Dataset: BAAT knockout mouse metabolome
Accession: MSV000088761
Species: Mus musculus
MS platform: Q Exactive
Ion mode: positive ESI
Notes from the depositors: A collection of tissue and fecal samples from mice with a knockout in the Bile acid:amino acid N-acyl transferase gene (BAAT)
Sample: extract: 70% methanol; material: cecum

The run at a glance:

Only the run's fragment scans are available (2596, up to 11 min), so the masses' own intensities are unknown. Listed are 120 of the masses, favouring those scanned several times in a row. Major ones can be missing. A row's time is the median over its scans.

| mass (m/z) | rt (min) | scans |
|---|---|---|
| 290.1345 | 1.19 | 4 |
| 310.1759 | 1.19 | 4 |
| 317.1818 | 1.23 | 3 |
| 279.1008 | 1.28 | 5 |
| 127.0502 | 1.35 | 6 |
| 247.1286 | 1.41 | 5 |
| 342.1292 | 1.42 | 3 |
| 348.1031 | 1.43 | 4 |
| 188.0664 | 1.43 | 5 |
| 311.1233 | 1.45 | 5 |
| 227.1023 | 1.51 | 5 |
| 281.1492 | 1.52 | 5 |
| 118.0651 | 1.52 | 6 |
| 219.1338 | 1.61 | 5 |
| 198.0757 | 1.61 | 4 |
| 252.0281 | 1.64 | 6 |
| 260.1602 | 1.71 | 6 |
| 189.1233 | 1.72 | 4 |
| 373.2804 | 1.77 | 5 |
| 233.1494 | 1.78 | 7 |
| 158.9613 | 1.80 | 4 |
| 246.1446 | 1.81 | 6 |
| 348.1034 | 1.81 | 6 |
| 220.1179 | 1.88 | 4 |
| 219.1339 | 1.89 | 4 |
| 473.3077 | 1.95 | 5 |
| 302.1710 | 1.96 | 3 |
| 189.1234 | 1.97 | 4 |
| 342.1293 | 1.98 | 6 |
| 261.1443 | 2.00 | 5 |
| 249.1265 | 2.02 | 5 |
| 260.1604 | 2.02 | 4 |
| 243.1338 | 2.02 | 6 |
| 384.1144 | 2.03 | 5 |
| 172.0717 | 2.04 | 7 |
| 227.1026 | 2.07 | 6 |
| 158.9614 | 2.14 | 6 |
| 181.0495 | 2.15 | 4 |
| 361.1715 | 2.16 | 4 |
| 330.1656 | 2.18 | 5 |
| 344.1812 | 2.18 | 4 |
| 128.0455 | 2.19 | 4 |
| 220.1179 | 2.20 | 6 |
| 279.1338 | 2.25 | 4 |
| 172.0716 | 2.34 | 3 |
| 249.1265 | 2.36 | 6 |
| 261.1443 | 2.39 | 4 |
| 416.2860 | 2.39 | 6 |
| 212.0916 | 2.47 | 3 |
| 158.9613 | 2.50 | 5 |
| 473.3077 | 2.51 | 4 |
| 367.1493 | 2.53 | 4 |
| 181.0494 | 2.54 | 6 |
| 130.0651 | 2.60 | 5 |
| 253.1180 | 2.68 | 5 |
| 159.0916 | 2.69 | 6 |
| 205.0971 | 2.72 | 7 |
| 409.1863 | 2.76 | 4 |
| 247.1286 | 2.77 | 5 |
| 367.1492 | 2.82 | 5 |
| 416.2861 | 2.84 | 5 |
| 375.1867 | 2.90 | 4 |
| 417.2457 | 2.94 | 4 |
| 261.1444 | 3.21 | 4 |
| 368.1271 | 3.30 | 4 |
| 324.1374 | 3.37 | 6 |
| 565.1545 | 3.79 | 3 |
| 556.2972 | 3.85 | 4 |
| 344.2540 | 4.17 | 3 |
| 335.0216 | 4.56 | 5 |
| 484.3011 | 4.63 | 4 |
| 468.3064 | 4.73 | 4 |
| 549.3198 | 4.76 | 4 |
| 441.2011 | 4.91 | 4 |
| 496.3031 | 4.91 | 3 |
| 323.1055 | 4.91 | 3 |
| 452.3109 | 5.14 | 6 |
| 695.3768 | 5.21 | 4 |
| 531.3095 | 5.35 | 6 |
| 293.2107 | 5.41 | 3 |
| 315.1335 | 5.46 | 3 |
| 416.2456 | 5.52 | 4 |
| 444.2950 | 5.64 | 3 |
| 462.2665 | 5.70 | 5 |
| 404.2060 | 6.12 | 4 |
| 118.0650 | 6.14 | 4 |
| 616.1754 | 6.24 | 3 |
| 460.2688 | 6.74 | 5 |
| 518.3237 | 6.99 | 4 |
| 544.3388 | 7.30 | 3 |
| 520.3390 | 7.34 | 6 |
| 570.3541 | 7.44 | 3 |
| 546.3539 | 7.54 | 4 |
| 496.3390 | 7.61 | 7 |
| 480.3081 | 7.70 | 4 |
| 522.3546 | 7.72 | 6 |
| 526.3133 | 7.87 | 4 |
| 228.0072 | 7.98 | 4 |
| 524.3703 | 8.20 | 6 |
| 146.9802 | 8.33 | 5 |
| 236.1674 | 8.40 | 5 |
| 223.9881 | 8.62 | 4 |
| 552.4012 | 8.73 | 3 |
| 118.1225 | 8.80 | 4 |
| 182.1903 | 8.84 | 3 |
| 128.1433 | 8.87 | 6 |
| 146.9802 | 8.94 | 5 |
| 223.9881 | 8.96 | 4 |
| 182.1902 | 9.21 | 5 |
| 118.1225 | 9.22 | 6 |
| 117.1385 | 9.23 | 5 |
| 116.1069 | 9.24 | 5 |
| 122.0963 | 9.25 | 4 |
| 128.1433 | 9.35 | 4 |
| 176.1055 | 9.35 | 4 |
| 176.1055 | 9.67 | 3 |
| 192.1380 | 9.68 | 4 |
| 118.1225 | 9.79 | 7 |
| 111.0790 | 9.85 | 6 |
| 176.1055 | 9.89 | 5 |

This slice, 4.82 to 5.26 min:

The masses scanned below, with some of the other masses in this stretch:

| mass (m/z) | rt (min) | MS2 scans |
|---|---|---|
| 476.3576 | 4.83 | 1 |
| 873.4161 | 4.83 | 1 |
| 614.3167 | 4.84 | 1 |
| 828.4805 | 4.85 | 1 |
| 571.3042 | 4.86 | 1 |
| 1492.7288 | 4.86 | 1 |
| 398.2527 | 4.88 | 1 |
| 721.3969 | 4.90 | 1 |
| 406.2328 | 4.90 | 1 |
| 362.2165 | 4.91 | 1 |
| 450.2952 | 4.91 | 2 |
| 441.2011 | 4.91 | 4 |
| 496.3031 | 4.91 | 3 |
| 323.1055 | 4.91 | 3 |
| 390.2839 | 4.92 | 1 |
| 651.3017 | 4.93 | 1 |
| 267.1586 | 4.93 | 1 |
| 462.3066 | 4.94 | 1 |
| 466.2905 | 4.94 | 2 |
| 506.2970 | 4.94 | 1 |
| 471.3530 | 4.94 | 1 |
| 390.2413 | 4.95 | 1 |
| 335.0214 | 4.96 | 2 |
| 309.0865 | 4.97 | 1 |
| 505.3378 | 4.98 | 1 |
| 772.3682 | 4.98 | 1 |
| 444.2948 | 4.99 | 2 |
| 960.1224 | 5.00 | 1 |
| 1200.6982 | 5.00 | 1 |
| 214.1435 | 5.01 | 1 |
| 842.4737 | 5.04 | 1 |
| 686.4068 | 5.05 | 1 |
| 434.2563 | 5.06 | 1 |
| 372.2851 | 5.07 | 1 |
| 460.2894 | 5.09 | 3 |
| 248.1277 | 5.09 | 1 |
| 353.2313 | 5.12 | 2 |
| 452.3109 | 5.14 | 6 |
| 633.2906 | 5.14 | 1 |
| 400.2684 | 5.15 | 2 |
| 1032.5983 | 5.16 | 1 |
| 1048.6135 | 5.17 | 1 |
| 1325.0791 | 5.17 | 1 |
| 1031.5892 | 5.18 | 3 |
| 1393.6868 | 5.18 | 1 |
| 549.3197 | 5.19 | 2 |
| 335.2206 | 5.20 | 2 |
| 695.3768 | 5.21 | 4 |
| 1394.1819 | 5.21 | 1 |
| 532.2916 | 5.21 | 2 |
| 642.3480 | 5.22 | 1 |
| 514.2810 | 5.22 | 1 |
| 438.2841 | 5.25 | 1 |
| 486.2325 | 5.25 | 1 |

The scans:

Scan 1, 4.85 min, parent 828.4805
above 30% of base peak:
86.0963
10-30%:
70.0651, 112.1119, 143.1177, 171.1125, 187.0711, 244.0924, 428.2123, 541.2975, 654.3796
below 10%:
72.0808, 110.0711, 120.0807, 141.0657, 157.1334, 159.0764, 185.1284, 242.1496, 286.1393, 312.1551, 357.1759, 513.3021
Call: Ion C37H66N9O12+, likely [M+H]+ of C37H65N9O12; structure open.
Peaks: 312.1551 C14H22N3O5+ | 286.1393 C12H20N3O5+ | 244.0924 C9H14N3O5+ | 242.1496 C11H20N3O3+ | 187.0711 C7H11N2O4+ | 185.1284 C9H17N2O2+ | 171.1125 C8H15N2O2+ | 159.0764 C6H11N2O3+ | 157.1334 C8H17N2O+ | 143.1177 C7H15N2O+ | 141.0657 C6H9N2O2+ | 120.0807 C8H10N+ | 112.1119 C7H14N+ | 110.0711 C5H8N3+ | 86.0963 C5H12N+ | 72.0808 C4H10N+ | 70.0651 C4H8N+

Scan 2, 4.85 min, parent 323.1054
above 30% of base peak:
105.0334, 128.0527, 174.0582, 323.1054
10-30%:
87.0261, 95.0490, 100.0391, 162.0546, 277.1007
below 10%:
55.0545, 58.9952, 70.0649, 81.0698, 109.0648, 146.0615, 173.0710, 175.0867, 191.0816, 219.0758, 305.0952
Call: Ion C15H19N2O4S+, likely [M+H]+ of C15H18N2O4S; structure open.
Peaks: 323.1054 precursor | 305.0952 C15H17N2O3S+ (H2O lost) | 277.1007 C14H17N2O2S+ (CH2O2 lost) | 219.0758 C11H11N2O3+ (C4H8OS lost) | 191.0816 C10H11N2O2+ (C5H8O2S lost) | 175.0867 C10H11N2O+ (C5H8O3S lost) | 174.0582 C7H12NO2S+ (C8H7NO2 lost) | 173.0710 C10H9N2O+ (C5H10O3S lost) | 162.0546 C9H8NO2+ (C6H11NO2S lost) | 128.0527 C6H10NS+ (C9H9NO4 lost) | 109.0648 C7H9O+ | 105.0334 C7H5O+ | 100.0391 C4H6NO2+ | 95.0490 C6H7O+ | 87.0261 C4H7S+ | 81.0698 C6H9+ | 70.0649 C4H8N+ | 58.9952 C2H3S+ | 55.0545 C4H7+
Ranked candidates for C15H18N2O4S [M+H]+: CC1(C)SC(CNC(=O)C(=O)c2ccccc2)NC1C(=O)O (in silico): 22% | none of these: 78%

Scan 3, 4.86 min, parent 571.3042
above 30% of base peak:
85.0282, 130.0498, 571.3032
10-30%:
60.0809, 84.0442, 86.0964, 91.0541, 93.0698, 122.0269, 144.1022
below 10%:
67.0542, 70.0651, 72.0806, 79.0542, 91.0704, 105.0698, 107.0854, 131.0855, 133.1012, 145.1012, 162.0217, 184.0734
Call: Tentative composition C28H47N2O8S+. This ion alone may not settle the call.
Peaks: 571.3032 precursor | 162.0217 C5H8NO3S+ | 145.1012 C11H13+ | 144.1022 C7H14NO2+ | 133.1012 C10H13+ | 131.0855 C10H11+ | 130.0498 C5H8NO3+ | 122.0269 C3H8NO2S+ | 107.0854 C8H11+ | 105.0698 C8H9+ | 93.0698 C7H9+ | 91.0541 C7H7+ | 86.0964 C5H12N+ | 85.0282 C4H5O2+ | 84.0442 C4H6NO+ | 79.0542 C6H7+ | 72.0806 C4H10N+ | 70.0651 C4H8N+ | 67.0542 C5H7+ | 60.0809 C3H10N+

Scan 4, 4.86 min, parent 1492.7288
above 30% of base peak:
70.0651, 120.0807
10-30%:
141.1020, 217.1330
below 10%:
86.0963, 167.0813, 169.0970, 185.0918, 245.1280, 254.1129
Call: By mass alone: 169.0970 C8H13N2O2+, 167.0813 C8H11N2O2+, 141.1020 C7H13N2O+, 120.0807 C8H10N+, 86.0963 C5H12N+, 70.0651 C4H8N+. Commonly read as 120.0807 (phenylalanine immonium), 70.0651 (proline immonium), though other structures fit.

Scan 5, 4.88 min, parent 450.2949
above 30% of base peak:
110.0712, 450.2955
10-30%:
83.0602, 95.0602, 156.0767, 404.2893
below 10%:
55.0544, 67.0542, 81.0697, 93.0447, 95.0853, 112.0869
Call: Ion C24H40N3O5+, likely [M+H]+ of C24H39N3O5; structure open. Class: Carboxylic acids and derivatives.
Peaks: 450.2955 precursor | 404.2893 C23H38N3O3+ (CH2O2 lost) | 156.0767 C6H10N3O2+ | 112.0869 C5H10N3+ | 110.0712 C5H8N3+ | 95.0853 C7H11+ | 95.0602 C5H7N2+ | 93.0447 C5H5N2+ | 83.0602 C4H7N2+ | 81.0697 C6H9+ | 67.0542 C5H7+ | 55.0544 C4H7+

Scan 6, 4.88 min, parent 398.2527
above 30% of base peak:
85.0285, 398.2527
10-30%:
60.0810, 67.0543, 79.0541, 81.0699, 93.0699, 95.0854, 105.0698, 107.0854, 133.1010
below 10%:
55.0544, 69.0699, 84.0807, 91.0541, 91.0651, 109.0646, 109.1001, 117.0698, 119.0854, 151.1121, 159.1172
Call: acylcarnitine; CAR 14:3;O2; C21H35NO6; [M+H]+. The places of the oxygens and of any double bond are not determined.
Peaks: 398.2527 precursor | 159.1172 C12H15+ | 151.1121 C10H15O+ | 133.1010 C10H13+ | 119.0854 C9H11+ | 117.0698 C9H9+ | 109.1001 C8H13+ | 109.0646 C7H9O+ | 107.0854 C8H11+ | 105.0698 C8H9+ | 95.0854 C7H11+ | 93.0699 C7H9+ | 91.0541 C7H7+ | 85.0285 C4H5O2+ | 84.0807 C5H10N+ | 81.0699 C6H9+ | 79.0541 C6H7+ | 69.0699 C5H9+ | 67.0543 C5H7+ | 60.0810 C3H10N+ | 55.0544 C4H7+

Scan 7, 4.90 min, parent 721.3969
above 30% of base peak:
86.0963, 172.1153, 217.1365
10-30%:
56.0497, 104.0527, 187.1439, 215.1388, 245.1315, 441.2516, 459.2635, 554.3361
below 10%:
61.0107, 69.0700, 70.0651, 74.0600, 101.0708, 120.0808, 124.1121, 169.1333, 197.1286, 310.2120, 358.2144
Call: By mass alone: 169.1333 C9H17N2O+, 120.0808 C8H10N+, 101.0708 C4H9N2O+, 86.0963 C5H12N+, 74.0600 C3H8NO+, 70.0651 C4H8N+, 56.0497 C3H6N+. Commonly read as 86.0963 (leucine or isoleucine immonium), though other structures fit.

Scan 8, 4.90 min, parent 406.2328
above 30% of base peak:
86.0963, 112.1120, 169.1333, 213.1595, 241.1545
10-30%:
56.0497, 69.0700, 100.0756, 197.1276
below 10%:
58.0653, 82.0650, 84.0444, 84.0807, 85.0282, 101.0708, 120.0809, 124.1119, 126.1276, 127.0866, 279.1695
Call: Ion C21H32N3O5+, likely [M+H]+ of C21H31N3O5; structure open.
Peaks: 279.1695 C15H23N2O3+ (C6H9NO2 lost) | 241.1545 C12H21N2O3+ (C9H11NO2 lost) | 213.1595 C11H21N2O2+ (C10H11NO3 lost) | 197.1276 C10H17N2O2+ | 169.1333 C9H17N2O+ | 127.0866 C6H11N2O+ | 126.1276 C8H16N+ | 124.1119 C8H14N+ | 120.0809 C8H10N+ | 112.1120 C7H14N+ | 101.0708 C4H9N2O+ | 100.0756 C5H10NO+ | 86.0963 C5H12N+ | 85.0282 C4H5O2+ | 84.0807 C5H10N+ | 84.0444 C4H6NO+ | 82.0650 C5H8N+ | 69.0700 C5H9+ | 58.0653 C3H8N+ | 56.0497 C3H6N+

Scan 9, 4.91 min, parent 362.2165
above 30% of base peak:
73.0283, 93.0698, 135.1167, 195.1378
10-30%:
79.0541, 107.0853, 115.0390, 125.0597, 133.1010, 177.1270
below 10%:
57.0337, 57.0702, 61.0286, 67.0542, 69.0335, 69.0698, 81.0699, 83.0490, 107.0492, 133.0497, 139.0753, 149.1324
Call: Level 3: related to the [M+NH4]+ ion of 2-[2-[(Z)-pent-2-enyl]-3-[3,4,5-trihydroxy-6-(hydroxymethyl)oxan-2-yl]oxycyclopentyl]acetic acid, CCC=CCC1C(CC(=O)O)CCC1OC1OC(CO)C(O)C(O)C1O, with -CH2O (-30.0106 Da). Ion C17H32NO7+, neutral C17H28O7. The link is tentative.
Peaks: 195.1378 C12H19O2+ (C5H13NO5 lost) | 177.1270 C12H17O+ | 149.1324 C11H17+ | 139.0753 C8H11O2+ | 135.1167 C10H15+ | 133.1010 C10H13+ | 125.0597 C7H9O2+ | 115.0390 C5H7O3+ | 107.0853 C8H11+ | 107.0492 C7H7O+ | 93.0698 C7H9+ | 83.0490 C5H7O+ | 81.0699 C6H9+ | 79.0541 C6H7+ | 69.0698 C5H9+ | 69.0335 C4H5O+ | 67.0542 C5H7+ | 61.0286 C2H5O2+ | 57.0702 C4H9+

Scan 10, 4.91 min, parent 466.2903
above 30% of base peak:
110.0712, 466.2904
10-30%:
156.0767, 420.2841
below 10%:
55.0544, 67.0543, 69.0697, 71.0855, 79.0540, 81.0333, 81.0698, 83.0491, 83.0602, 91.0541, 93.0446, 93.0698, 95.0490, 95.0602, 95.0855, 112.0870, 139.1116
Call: Tentative composition C24H40N3O6+.
Peaks: 466.2904 precursor | 420.2841 C23H38N3O4+ (CH2O2 lost) | 156.0767 C6H10N3O2+ | 139.1116 C9H15O+ | 112.0870 C5H10N3+ | 110.0712 C5H8N3+ | 95.0855 C7H11+ | 95.0602 C5H7N2+ | 95.0490 C6H7O+ | 93.0698 C7H9+ | 93.0446 C5H5N2+ | 91.0541 C7H7+ | 83.0602 C4H7N2+ | 83.0491 C5H7O+ | 81.0698 C6H9+ | 81.0333 C5H5O+ | 79.0540 C6H7+ | 71.0855 C5H11+ | 69.0697 C5H9+ | 67.0543 C5H7+ | 55.0544 C4H7+

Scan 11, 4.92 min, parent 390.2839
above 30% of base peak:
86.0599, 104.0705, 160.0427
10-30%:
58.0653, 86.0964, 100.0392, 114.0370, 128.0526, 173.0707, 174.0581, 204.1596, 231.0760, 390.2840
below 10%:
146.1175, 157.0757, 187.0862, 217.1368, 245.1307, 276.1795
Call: Tentative composition C20H40NO6+. A better scan would help confirm this.
Peaks: 390.2840 precursor | 276.1795 C13H26NO5+ (C7H14O lost) | 204.1596 C10H22NO3+ (C10H18O3 lost) | 146.1175 C7H16NO2+ | 104.0705 C4H10NO2+ | 100.0392 C4H6NO2+ | 86.0964 C5H12N+ | 86.0599 C4H8NO+ | 58.0653 C3H8N+

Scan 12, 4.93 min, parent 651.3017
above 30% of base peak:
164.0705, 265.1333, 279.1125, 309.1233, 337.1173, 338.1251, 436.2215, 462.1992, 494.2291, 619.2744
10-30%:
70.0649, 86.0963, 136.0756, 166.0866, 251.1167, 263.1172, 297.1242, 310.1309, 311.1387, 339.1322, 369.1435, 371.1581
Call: Ion C34H43N4O9+, likely [M+H]+ of C34H42N4O9; structure open.
Peaks: 619.2744 C33H39N4O8+ (CH4O lost) | 494.2291 C27H32N3O6+ (C7H11NO3 lost) | 462.1992 C23H30N2O8+• | 436.2215 C25H30N3O4+ | 371.1581 C17H25NO8+• | 369.1435 C20H21N2O5+ | 338.1251 C19H18N2O4+• | 337.1173 C19H17N2O4+ | 311.1387 C18H19N2O3+ | 310.1309 C18H18N2O3+• | 309.1233 C18H17N2O3+ | 279.1125 C17H15N2O2+ | 265.1333 C17H17N2O+ | 263.1172 C17H15N2O+ | 251.1167 C16H15N2O+ | 166.0866 C9H12NO2+ | 164.0705 C9H10NO2+ | 136.0756 C8H10NO+ | 86.0963 C5H12N+ | 70.0649 C4H8N+

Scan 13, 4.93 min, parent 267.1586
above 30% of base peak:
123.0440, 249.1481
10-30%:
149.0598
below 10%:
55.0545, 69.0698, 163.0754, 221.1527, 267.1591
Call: Ion formula C15H23O4+; adduct and structure open.
Peaks: 267.1591 precursor | 249.1481 C15H21O3+ (H2O lost) | 221.1527 C14H21O2+ (CH2O2 lost) | 163.0754 C10H11O2+ (C5H12O2 lost) | 149.0598 C9H9O2+ (C6H14O2 lost) | 123.0440 C7H7O2+ (C8H16O2 lost) | 69.0698 C5H9+ (C10H14O4 lost) | 55.0545 C4H7+

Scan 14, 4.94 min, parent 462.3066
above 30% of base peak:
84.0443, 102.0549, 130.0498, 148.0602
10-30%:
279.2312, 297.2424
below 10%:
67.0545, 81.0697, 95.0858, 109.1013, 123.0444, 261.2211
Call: Ion C23H44NO8+, likely [M+H]+ of C23H43NO8; structure open.
Peaks: 297.2424 C18H33O3+ (C5H11NO5 lost) | 279.2312 C18H31O2+ (C5H13NO6 lost) | 148.0602 C5H10NO4+ | 130.0498 C5H8NO3+ | 123.0444 C7H7O2+ | 109.1013 C8H13+ | 102.0549 C4H8NO2+ | 95.0858 C7H11+ | 84.0443 C4H6NO+ | 81.0697 C6H9+ | 67.0545 C5H7+
Ranked candidates for C23H43NO8 [M+H]+: O=C(O)CCC(NC(=O)CCCCCCCC(O)C(O)CCCCCCCCO)C(=O)O (in silico): 15% | none of these: 85%

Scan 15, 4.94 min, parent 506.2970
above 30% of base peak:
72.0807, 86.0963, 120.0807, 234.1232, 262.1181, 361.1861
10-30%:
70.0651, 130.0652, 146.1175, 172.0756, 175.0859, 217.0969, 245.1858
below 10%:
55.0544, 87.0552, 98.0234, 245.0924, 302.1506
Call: Ion C25H40N5O6+, likely [M+H]+ of C25H39N5O6; structure open. Class: Polypeptides.
Peaks: 361.1861 C18H25N4O4+ (C7H15NO2 lost) | 262.1181 C13H16N3O3+ | 245.1858 C12H25N2O3+ | 245.0924 C13H13N2O3+ | 234.1232 C12H16N3O2+ | 217.0969 C12H13N2O2+ | 175.0859 C10H11N2O+ | 172.0756 C11H10NO+ | 146.1175 C7H16NO2+ | 130.0652 C9H8N+ | 120.0807 C8H10N+ | 98.0234 C4H4NO2+ | 87.0552 C3H7N2O+ | 86.0963 C5H12N+ | 72.0807 C4H10N+ | 70.0651 C4H8N+ | 55.0544 C4H7+

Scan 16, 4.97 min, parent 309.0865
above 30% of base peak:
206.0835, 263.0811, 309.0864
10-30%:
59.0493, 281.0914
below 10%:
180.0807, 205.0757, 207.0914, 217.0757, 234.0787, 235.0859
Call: [M+H]+ of C17H12N2O4, probably Flazin, O=C(O)c1cc2c([nH]c3ccccc32)c(-c2ccc(CO)o2)n1. Class: Harmala alkaloids.
Peaks: 309.0864 precursor | 281.0914 C16H13N2O3+ (CO lost) | 263.0811 C16H11N2O2+ (CH2O2 lost) | 235.0859 C15H11N2O+ (C2H2O3 lost) | 217.0757 C15H9N2+ (C2H4O4 lost) | 207.0914 C14H11N2+ (C3H2O4 lost) | 206.0835 C14H10N2+• | 205.0757 C14H9N2+ (C3H4O4 lost) | 180.0807 C13H10N+ (C4H3NO4 lost)
Ranked candidates for C17H12N2O4 [M+H]+: Flazin, O=C(O)c1cc2c([nH]c3ccccc32)c(-c2ccc(CO)o2)n1: 71% | none of these: 29%

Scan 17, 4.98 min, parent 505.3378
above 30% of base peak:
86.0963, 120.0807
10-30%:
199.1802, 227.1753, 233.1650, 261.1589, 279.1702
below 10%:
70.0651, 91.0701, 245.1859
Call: Tentatively CC(C)CC(N)C(=O)NC(CC(C)C)C(=O)NC(CC(C)C)C(=O)NC(Cc1ccccc1)C(=O)O or a related isomer (C27H44N4O5, [M+H]+). Class: Polypeptides.
Peaks: 279.1702 C15H23N2O3+ | 261.1589 C15H21N2O2+ | 245.1859 C12H25N2O3+ | 233.1650 C14H21N2O+ | 227.1753 C12H23N2O2+ | 199.1802 C11H23N2O+ | 120.0807 C8H10N+ | 86.0963 C5H12N+ | 70.0651 C4H8N+
Ranked candidates for C27H44N4O5 [M+H]+: CC(C)CC(N)C(=O)NC(CC(C)C)C(=O)NC(CC(C)C)C(=O)NC(Cc1ccccc1)C(=O)O: 15% | CCC(C)C(N)C(=O)NC(C(=O)NC(C(=O)NC(Cc1ccccc1)C(=O)O)C(C)CC)C(C)CC: 6% | none of these: 79%

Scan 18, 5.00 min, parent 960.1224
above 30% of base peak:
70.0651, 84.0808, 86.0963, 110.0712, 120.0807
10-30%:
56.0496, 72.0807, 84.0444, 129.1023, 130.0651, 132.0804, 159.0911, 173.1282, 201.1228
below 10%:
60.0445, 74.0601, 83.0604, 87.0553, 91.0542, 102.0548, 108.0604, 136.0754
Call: By mass alone: 173.1282 C8H17N2O2+, 159.0911 C10H11N2+, 136.0754 C8H10NO+, 132.0804 C9H10N+, 130.0651 C9H8N+, 129.1023 C6H13N2O+, 120.0807 C8H10N+, 110.0712 C5H8N3+, 102.0548 C4H8NO2+, 91.0542 C7H7+, 87.0553 C3H7N2O+, 86.0963 C5H12N+, 84.0808 C5H10N+, 84.0444 C4H6NO+, 83.0604 C4H7N2+, 74.0601 C3H8NO+, 72.0807 C4H10N+, 70.0651 C4H8N+, 60.0445 C2H6NO+, 56.0496 C3H6N+. Commonly read as 159.0911 (tryptophan immonium), 130.0651 (indole methylene), 120.0807 (phenylalanine immonium), though other structures fit.

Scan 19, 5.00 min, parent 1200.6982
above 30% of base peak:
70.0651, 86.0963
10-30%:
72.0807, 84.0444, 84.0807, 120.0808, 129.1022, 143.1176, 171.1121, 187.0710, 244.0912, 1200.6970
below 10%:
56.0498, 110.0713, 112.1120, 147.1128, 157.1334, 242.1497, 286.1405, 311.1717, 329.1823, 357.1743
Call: By mass alone: 157.1334 C8H17N2O+, 147.1128 C6H15N2O2+, 143.1176 C7H15N2O+, 129.1022 C6H13N2O+, 120.0808 C8H10N+, 112.1120 C7H14N+, 110.0713 C5H8N3+, 86.0963 C5H12N+, 84.0807 C5H10N+, 84.0444 C4H6NO+, 72.0807 C4H10N+, 70.0651 C4H8N+, 56.0498 C3H6N+. Commonly read as 86.0963 (leucine or isoleucine immonium), 84.0807 (lysine or pipecolate immonium), 70.0651 (proline immonium), though other structures fit.

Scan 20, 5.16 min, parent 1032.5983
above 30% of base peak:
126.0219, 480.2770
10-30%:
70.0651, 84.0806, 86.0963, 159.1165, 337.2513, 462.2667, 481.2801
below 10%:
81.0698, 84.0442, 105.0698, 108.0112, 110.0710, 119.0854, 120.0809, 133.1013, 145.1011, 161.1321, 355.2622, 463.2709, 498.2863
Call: By mass alone: 161.1321 C12H17+, 159.1165 C12H15+, 145.1011 C11H13+, 133.1013 C10H13+, 120.0809 C8H10N+, 119.0854 C9H11+, 110.0710 C5H8N3+, 105.0698 C8H9+, 86.0963 C5H12N+, 84.0806 C5H10N+, 84.0442 C4H6NO+, 81.0698 C6H9+, 70.0651 C4H8N+. Commonly read as 70.0651 (proline immonium), though other structures fit.

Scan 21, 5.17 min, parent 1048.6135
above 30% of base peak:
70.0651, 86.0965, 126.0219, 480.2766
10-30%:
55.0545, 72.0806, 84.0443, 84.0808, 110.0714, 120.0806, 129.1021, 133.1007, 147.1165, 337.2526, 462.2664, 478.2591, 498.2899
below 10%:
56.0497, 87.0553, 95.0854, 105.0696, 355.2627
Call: Tentative composition C52H94N3O14S2+. This ion alone may not settle the call.
Peaks: 480.2766 C26H42NO5S+ | 355.2627 C24H35O2+ | 147.1165 C11H15+ | 133.1007 C10H13+ | 129.1021 C6H13N2O+ | 126.0219 C2H8NO3S+ | 120.0806 C8H10N+ | 110.0714 C5H8N3+ | 105.0696 C8H9+ | 95.0854 C7H11+ | 87.0553 C3H7N2O+ | 86.0965 C5H12N+ | 84.0808 C5H10N+ | 84.0443 C4H6NO+ | 72.0806 C4H10N+ | 70.0651 C4H8N+ | 56.0497 C3H6N+ | 55.0545 C4H7+

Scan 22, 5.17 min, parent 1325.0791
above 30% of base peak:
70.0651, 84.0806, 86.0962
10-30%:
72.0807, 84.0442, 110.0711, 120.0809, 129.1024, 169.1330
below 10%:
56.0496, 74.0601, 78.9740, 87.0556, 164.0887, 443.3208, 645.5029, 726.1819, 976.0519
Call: By mass alone: 169.1330 C9H17N2O+, 129.1024 C6H13N2O+, 120.0809 C8H10N+, 110.0711 C5H8N3+, 87.0556 C3H7N2O+, 86.0962 C5H12N+, 84.0806 C5H10N+, 84.0442 C4H6NO+, 74.0601 C3H8NO+, 72.0807 C4H10N+, 70.0651 C4H8N+, 56.0496 C3H6N+. Commonly read as 120.0809 (phenylalanine immonium), 110.0711 (histidine immonium), 86.0962 (leucine or isoleucine immonium), though other structures fit.

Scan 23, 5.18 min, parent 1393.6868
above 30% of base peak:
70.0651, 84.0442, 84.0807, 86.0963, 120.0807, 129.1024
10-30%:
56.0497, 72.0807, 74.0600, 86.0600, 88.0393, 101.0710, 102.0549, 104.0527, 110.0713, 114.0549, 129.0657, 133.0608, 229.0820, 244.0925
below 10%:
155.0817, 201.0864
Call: By mass alone: 155.0817 C7H11N2O2+, 129.1024 C6H13N2O+, 129.0657 C5H9N2O2+, 120.0807 C8H10N+, 114.0549 C5H8NO2+, 110.0713 C5H8N3+, 102.0549 C4H8NO2+, 101.0710 C4H9N2O+, 88.0393 C3H6NO2+, 86.0963 C5H12N+, 86.0600 C4H8NO+, 84.0807 C5H10N+, 84.0442 C4H6NO+, 74.0600 C3H8NO+, 72.0807 C4H10N+, 70.0651 C4H8N+, 56.0497 C3H6N+. Commonly read as 120.0807 (phenylalanine immonium), 110.0713 (histidine immonium), 86.0963 (leucine or isoleucine immonium), though other structures fit.

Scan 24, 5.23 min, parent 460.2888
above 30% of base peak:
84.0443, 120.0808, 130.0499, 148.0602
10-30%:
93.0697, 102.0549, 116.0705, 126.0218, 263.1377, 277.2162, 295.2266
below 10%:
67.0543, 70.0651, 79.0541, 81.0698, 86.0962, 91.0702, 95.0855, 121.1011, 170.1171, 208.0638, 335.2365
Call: Ion C23H42NO8+, likely [M+H]+ of C23H41NO8; structure open. Class: Carboxylic acids and derivatives.
Peaks: 295.2266 C18H31O3+ (C5H11NO5 lost) | 277.2162 C18H29O2+ (C5H13NO6 lost) | 170.1171 C9H16NO2+ | 148.0602 C5H10NO4+ | 130.0499 C5H8NO3+ | 121.1011 C9H13+ | 120.0808 C8H10N+ | 116.0705 C5H10NO2+ | 102.0549 C4H8NO2+ | 95.0855 C7H11+ | 93.0697 C7H9+ | 86.0962 C5H12N+ | 84.0443 C4H6NO+ | 81.0698 C6H9+ | 79.0541 C6H7+ | 70.0651 C4H8N+ | 67.0543 C5H7+

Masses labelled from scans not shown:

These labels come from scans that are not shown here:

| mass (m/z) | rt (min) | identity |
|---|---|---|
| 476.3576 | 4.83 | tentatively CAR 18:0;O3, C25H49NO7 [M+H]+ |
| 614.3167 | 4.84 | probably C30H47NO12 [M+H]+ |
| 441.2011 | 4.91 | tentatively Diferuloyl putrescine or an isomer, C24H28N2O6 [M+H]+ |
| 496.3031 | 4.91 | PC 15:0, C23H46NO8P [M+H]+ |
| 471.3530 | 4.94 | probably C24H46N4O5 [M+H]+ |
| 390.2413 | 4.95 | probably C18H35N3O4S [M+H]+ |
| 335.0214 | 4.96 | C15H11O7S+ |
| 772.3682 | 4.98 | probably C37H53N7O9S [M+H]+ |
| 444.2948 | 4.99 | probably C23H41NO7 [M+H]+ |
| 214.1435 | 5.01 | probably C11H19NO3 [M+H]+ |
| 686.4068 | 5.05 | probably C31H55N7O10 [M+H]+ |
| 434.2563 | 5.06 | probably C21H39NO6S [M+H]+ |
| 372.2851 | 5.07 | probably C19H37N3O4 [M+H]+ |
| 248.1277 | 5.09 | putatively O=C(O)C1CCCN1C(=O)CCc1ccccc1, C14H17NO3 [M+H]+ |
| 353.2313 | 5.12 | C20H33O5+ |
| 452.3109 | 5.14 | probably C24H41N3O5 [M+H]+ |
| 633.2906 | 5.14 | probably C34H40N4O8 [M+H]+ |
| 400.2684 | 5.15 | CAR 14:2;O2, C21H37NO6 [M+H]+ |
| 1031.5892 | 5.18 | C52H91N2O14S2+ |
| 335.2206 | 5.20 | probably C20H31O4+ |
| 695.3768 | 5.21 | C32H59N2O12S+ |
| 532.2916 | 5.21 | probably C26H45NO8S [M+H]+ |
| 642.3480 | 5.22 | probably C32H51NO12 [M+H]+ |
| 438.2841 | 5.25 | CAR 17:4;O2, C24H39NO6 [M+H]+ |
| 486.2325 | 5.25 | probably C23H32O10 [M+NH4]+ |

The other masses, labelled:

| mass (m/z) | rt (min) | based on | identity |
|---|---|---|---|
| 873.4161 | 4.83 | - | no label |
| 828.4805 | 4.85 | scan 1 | probably C37H65N9O12 [M+H]+ |
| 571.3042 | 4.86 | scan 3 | tentatively C28H47N2O8S+ |
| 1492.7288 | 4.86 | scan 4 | no label |
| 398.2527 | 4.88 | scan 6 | CAR 14:3;O2, C21H35NO6 [M+H]+ |
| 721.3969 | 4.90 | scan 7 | no label |
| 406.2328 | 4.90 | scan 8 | probably C21H31N3O5 [M+H]+ |
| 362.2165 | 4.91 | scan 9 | probably C17H28O7 [M+NH4]+ |
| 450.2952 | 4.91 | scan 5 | probably C24H39N3O5 [M+H]+ |
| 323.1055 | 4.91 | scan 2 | probably C15H18N2O4S [M+H]+ |
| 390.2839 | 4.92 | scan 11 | tentatively C20H40NO6+ |
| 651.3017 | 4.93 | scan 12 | probably C34H42N4O9 [M+H]+ |
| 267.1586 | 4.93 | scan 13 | C15H23O4+ |
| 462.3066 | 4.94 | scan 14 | probably C23H43NO8 [M+H]+ |
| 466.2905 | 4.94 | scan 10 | tentatively C24H40N3O6+ |
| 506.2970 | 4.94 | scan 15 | probably C25H39N5O6 [M+H]+ |
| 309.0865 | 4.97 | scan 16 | likely Flazin, C17H12N2O4 [M+H]+ |
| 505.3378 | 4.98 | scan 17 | tentatively CC(C)CC(N)C(=O)NC(CC(C)C)C(=O)NC(CC(C)C)C(=O)NC(Cc1ccccc1)C(=O)O or an isomer, C27H44N4O5 [M+H]+ |
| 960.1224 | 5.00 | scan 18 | no label |
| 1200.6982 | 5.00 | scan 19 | no label |
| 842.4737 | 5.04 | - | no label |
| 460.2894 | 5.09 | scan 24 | probably C23H41NO8 [M+H]+ |
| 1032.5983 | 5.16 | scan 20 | no label |
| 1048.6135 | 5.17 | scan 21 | tentatively C52H94N3O14S2+ |
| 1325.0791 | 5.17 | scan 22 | no label |
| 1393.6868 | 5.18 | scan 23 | no label |
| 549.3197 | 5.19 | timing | probably [M+NH4]+ of the molecule that gives 532.2916 (C26H45NO8S) |
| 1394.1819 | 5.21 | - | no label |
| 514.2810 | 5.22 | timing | probably [M+H-H2O]+ of the molecule that gives 532.2916 (C26H45NO8S) |

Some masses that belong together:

- At 5.21 min, 3 masses probably come from one molecule, C26H45NO8S: 532.2916 [M+H]+, 549.3197 [M+NH4]+ and 514.2810 [M+H-H2O]+.